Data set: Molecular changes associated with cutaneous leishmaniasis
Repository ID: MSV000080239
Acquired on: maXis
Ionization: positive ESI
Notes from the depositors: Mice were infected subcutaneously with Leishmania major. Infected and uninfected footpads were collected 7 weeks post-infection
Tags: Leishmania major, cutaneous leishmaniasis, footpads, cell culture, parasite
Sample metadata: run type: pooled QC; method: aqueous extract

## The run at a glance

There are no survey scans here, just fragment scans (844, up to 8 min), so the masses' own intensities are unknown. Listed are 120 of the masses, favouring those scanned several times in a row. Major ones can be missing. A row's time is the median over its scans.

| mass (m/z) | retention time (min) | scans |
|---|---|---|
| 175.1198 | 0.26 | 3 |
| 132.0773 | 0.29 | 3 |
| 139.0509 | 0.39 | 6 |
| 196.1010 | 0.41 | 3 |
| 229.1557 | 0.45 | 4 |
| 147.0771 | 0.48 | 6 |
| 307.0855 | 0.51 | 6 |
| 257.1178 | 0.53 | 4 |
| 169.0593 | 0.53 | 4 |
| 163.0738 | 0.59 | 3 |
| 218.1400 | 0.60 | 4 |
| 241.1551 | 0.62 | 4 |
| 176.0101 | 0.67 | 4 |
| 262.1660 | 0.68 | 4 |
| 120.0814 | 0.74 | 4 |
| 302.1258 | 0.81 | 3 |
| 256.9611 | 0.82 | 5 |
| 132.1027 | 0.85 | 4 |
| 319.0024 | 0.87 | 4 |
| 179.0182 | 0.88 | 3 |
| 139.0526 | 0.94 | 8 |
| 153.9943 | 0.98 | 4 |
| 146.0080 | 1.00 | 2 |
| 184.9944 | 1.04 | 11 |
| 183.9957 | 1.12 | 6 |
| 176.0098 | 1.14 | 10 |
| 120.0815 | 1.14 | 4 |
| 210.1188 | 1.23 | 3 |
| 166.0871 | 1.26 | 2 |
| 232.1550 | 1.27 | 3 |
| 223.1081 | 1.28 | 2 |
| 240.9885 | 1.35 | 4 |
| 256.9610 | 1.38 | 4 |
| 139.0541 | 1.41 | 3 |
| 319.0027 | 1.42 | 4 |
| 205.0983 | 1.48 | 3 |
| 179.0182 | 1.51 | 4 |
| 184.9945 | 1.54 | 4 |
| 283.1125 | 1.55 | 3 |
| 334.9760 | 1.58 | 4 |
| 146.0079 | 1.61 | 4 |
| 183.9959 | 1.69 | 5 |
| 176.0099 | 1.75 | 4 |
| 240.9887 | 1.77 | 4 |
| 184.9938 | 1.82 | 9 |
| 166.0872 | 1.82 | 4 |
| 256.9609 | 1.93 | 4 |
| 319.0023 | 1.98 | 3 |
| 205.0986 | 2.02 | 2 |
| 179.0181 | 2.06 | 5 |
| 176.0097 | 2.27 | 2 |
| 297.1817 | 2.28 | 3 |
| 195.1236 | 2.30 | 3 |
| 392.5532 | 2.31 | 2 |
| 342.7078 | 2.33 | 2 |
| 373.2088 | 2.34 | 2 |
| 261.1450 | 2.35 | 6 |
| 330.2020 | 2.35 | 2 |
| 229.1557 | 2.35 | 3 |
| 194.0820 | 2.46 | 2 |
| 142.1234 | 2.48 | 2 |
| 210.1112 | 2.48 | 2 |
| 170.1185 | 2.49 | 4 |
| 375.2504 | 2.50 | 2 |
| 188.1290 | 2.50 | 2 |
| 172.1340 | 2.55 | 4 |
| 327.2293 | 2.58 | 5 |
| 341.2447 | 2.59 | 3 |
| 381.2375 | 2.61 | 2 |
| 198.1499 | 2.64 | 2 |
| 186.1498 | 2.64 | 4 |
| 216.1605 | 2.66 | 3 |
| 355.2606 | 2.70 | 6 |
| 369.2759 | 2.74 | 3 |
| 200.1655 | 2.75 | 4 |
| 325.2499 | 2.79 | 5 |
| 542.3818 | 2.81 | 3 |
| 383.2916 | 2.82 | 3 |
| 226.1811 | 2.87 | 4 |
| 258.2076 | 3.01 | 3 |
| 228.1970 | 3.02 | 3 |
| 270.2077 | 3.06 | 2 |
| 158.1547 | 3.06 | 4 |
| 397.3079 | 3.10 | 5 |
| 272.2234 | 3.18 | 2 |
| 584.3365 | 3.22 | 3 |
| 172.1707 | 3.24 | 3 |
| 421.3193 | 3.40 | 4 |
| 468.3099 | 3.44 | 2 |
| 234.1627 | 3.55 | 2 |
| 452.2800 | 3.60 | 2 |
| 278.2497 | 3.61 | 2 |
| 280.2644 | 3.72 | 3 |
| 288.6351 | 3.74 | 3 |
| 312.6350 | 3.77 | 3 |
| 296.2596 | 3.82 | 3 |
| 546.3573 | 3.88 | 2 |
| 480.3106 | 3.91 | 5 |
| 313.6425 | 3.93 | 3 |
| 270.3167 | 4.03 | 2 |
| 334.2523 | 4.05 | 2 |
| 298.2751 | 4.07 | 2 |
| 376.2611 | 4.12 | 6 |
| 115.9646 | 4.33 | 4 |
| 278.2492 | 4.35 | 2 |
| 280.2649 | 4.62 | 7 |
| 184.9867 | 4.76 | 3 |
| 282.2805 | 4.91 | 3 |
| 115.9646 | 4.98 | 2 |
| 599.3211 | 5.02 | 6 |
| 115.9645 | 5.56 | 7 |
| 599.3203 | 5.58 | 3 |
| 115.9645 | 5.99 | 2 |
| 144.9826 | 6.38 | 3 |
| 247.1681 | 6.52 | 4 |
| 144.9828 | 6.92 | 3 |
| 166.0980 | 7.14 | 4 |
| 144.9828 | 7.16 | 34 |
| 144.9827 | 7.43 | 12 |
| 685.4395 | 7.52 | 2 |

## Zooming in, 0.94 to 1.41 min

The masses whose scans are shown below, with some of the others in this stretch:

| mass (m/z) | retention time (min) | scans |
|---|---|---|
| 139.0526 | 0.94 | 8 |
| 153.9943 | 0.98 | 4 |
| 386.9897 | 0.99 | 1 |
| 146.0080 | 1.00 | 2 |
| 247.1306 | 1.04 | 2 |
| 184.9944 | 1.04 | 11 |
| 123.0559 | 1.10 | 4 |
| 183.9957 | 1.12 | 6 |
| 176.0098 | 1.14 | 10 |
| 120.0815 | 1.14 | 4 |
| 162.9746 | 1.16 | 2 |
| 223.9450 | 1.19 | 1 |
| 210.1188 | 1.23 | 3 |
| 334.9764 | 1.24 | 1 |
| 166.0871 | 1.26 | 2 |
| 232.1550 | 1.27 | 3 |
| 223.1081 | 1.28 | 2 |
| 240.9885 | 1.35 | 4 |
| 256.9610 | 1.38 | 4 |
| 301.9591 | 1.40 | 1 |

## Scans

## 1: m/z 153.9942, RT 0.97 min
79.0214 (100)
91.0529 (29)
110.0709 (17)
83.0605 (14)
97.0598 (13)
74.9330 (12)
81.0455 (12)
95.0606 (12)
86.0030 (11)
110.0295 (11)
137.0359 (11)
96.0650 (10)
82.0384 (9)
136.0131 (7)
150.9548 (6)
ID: Unknown.

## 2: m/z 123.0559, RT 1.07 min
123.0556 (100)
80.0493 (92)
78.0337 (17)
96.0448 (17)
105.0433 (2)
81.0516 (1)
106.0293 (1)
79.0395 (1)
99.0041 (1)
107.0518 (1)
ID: C6H6N2O, seen as [M+H]+; assigned to Nicotinamide, NC(=O)c1cccnc1. Estimated probability 0.91.
Peak assignments: 78.0337 C5H4N+; 80.0493 C5H6N+; 96.0448 C5H6NO+; 123.0556 precursor
Possible structures for C6H6N2O [M+H]+ (probability): 91% Nicotinamide, NC(=O)c1cccnc1; 9% something else

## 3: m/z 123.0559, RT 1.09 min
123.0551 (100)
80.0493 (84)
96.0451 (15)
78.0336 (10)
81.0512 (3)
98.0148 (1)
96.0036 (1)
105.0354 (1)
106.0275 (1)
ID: C6H6N2O, seen as [M+H]+; assigned to Nicotinamide, NC(=O)c1cccnc1. Estimated probability 0.90.
Peak assignments: 78.0336 C5H4N+; 80.0493 C5H6N+; 96.0451 C5H6NO+; 123.0551 precursor
Possible structures for C6H6N2O [M+H]+ (probability): 90% Nicotinamide, NC(=O)c1cccnc1; 10% something else

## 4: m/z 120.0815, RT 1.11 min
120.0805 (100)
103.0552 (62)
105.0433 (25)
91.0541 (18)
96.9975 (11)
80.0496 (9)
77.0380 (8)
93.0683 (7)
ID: Ion formula C8H10N+; adduct and structure open. Estimated probability 1.00.
Peak assignments: 77.0380 C6H5+; 80.0496 C5H6N+; 91.0541 C7H7+; 93.0683 C7H9+; 103.0552 C8H7+; 120.0805 precursor

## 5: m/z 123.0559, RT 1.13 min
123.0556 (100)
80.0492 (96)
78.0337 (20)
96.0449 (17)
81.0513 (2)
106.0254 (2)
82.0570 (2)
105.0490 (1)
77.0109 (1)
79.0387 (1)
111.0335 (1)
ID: C6H6N2O, seen as [M+H]+; assigned to Nicotinamide, NC(=O)c1cccnc1. Estimated probability 0.91. Likely class: Pyridines and derivatives.
Peak assignments: 78.0337 C5H4N+; 80.0492 C5H6N+; 96.0449 C5H6NO+; 123.0556 precursor
Possible structures for C6H6N2O [M+H]+ (probability): 91% Nicotinamide, NC(=O)c1cccnc1; 9% something else

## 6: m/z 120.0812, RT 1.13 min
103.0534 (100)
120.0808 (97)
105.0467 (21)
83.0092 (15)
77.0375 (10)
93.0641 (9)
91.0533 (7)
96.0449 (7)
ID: Ion formula C8H10N+; adduct and structure open. Estimated probability 1.00.
Peak assignments: 77.0375 C6H5+; 91.0533 C7H7+; 103.0534 C8H7+; 120.0808 precursor

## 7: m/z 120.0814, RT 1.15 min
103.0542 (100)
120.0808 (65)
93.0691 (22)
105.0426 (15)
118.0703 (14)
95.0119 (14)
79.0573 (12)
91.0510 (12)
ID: Ion formula C8H10N+; adduct and structure open. This scan alone may not settle the call. Estimated probability 0.97.
Peak assignments: 93.0691 C7H9+; 103.0542 C8H7+; 120.0808 precursor

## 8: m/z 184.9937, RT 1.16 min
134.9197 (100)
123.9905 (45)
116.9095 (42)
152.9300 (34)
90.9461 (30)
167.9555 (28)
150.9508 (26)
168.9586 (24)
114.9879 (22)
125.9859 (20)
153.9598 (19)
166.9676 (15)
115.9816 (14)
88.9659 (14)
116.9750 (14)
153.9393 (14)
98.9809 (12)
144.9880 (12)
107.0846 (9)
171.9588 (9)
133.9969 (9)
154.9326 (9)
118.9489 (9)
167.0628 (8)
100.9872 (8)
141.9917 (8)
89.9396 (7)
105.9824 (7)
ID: Likely inorganic or metal-containing ion. This scan alone may not settle the call. Estimated probability 0.75.

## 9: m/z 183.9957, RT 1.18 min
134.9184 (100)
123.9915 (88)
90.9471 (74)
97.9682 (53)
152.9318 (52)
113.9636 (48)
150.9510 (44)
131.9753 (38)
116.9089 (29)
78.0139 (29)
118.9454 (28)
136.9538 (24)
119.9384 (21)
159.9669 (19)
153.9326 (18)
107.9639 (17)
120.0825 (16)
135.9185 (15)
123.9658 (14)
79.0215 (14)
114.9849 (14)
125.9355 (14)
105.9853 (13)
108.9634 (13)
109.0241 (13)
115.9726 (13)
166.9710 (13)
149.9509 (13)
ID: Likely inorganic or metal-containing ion. This scan alone may not settle the call. Estimated probability 0.78.

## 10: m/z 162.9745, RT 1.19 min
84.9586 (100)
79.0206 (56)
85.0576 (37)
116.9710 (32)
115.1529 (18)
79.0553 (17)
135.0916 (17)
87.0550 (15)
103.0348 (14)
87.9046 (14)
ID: Unknown.

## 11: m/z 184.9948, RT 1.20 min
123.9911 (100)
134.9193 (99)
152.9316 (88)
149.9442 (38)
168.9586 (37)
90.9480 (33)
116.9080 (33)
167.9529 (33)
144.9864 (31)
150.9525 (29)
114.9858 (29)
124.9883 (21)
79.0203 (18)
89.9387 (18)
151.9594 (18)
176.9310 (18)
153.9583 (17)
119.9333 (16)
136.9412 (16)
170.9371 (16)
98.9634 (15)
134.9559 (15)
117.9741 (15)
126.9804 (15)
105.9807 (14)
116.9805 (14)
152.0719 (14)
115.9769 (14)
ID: Likely inorganic or metal-containing ion. This scan alone may not settle the call. Estimated probability 0.78.

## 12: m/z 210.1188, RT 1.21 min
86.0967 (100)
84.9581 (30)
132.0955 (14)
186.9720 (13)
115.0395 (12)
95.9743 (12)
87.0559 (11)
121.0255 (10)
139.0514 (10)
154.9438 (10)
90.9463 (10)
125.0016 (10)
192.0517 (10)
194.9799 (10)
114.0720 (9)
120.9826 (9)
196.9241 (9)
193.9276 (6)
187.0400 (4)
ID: No annotation.

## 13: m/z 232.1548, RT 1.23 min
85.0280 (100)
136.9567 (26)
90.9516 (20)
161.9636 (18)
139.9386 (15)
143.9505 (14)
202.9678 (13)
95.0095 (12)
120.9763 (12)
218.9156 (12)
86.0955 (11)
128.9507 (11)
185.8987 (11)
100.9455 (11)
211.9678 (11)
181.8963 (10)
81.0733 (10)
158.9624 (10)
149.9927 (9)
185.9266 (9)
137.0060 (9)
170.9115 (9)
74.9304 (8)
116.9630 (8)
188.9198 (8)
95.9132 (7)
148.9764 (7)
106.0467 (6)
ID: Best ion formula, uncertain: C11H22NO4+. Some main peaks are unassigned, so the spectrum may be mixed.

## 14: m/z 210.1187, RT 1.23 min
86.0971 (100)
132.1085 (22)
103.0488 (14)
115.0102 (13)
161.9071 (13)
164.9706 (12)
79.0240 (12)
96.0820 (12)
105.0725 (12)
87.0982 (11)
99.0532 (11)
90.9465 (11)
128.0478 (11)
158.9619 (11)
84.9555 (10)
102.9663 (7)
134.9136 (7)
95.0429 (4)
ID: By mass alone: 103.0488 C3H7N2O2+, 86.0971 C5H12N+. Possible markers: 86.0971 (leucine or isoleucine immonium).

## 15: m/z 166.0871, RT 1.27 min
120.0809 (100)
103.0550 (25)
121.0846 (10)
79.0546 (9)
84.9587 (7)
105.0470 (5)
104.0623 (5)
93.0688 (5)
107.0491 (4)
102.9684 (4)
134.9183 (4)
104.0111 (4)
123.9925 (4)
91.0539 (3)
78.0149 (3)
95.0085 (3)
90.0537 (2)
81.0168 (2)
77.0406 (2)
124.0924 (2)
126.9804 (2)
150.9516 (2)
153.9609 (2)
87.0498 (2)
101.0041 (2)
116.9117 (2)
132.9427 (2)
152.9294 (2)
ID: Likely Phenylalanine, NC(Cc1ccccc1)C(=O)O (C9H11NO2, [M+H]+). Estimated probability 0.75.
Peak assignments: 79.0546 C6H7+ from *c1ccccc1; 93.0688 C7H9+ from *Cc1ccccc1; 103.0550 C8H7+; 107.0491 C7H7O+; 120.0809 C8H10N+ phenylalanine immonium
Possible structures for C9H11NO2 [M+H]+ (probability): 75% Phenylalanine, NC(Cc1ccccc1)C(=O)O; 25% something else

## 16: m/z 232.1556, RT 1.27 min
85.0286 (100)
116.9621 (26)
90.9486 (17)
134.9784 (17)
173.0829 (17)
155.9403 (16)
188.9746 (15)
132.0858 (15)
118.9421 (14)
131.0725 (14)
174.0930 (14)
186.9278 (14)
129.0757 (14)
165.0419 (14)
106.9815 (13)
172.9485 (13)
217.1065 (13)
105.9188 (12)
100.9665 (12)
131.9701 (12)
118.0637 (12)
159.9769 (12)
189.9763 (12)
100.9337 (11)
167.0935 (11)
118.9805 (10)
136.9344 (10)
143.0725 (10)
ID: Ion formula C11H22NO4+; adduct and structure open. This scan alone may not settle the call. Some main peaks are unassigned, so the spectrum may be mixed.

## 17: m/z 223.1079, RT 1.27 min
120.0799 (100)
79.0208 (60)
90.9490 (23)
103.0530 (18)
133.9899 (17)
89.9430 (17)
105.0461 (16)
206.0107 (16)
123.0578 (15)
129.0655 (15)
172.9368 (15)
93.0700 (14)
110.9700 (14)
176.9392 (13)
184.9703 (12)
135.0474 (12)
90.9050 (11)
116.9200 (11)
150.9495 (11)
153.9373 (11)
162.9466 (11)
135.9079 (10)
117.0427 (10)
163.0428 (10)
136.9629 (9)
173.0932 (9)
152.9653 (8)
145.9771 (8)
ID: Best ion formula, uncertain: C11H15N2O3+. Some main peaks are unassigned, so the spectrum may be mixed.

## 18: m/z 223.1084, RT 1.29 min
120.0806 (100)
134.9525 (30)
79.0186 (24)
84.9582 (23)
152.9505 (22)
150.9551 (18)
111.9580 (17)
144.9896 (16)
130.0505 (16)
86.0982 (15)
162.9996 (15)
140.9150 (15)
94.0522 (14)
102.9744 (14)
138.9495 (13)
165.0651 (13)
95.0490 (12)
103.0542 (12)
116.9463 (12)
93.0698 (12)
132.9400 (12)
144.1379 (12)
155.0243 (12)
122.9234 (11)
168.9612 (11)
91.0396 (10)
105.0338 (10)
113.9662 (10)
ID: Best ion formula, uncertain: C11H15N2O3+. Some main peaks are unassigned, so the spectrum may be mixed.

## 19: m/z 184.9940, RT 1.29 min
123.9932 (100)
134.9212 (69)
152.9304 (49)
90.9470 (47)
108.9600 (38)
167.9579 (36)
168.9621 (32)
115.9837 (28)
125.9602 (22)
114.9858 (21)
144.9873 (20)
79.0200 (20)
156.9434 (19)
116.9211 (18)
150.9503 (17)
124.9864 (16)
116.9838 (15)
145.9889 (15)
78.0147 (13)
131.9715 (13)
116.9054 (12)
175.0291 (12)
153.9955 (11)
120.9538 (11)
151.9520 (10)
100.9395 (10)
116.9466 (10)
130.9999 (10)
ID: Likely inorganic or metal-containing ion. This scan alone may not settle the call. Estimated probability 0.78.

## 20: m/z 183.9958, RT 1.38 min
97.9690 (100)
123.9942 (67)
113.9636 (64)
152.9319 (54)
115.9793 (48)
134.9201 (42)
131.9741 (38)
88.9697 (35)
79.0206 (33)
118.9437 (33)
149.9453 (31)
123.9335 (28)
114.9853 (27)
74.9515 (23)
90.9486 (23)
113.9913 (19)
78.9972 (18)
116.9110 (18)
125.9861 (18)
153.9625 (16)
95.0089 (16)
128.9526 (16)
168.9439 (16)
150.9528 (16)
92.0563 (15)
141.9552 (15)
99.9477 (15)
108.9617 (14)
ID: Likely inorganic or metal-containing ion. This scan alone may not settle the call. Estimated probability 0.78.

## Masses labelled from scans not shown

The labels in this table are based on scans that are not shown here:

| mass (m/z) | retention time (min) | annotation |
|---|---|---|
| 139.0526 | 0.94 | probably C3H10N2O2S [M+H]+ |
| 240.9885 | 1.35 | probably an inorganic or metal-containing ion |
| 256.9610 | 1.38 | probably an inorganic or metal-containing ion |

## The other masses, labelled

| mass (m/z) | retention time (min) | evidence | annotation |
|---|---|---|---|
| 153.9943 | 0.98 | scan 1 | unknown |
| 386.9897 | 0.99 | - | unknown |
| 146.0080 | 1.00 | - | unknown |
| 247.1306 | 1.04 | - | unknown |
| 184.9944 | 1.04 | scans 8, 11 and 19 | probably an inorganic or metal-containing ion |
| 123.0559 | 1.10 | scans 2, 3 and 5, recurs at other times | Nicotinamide, C6H6N2O [M+H]+ (perhaps background, or a peak's tail) |
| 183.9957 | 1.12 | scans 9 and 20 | probably an inorganic or metal-containing ion |
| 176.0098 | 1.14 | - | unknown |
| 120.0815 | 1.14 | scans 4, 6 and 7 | C8H10N+ |
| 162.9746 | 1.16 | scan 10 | unknown |
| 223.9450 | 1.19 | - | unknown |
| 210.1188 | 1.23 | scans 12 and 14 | unknown |
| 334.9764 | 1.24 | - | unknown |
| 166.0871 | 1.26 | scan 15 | likely Phenylalanine, C9H11NO2 [M+H]+ |
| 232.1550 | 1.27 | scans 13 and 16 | tentatively C11H22NO4+ (the spectrum may be mixed) |
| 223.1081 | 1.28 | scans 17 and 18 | tentatively C11H15N2O3+ (the spectrum may be mixed) |
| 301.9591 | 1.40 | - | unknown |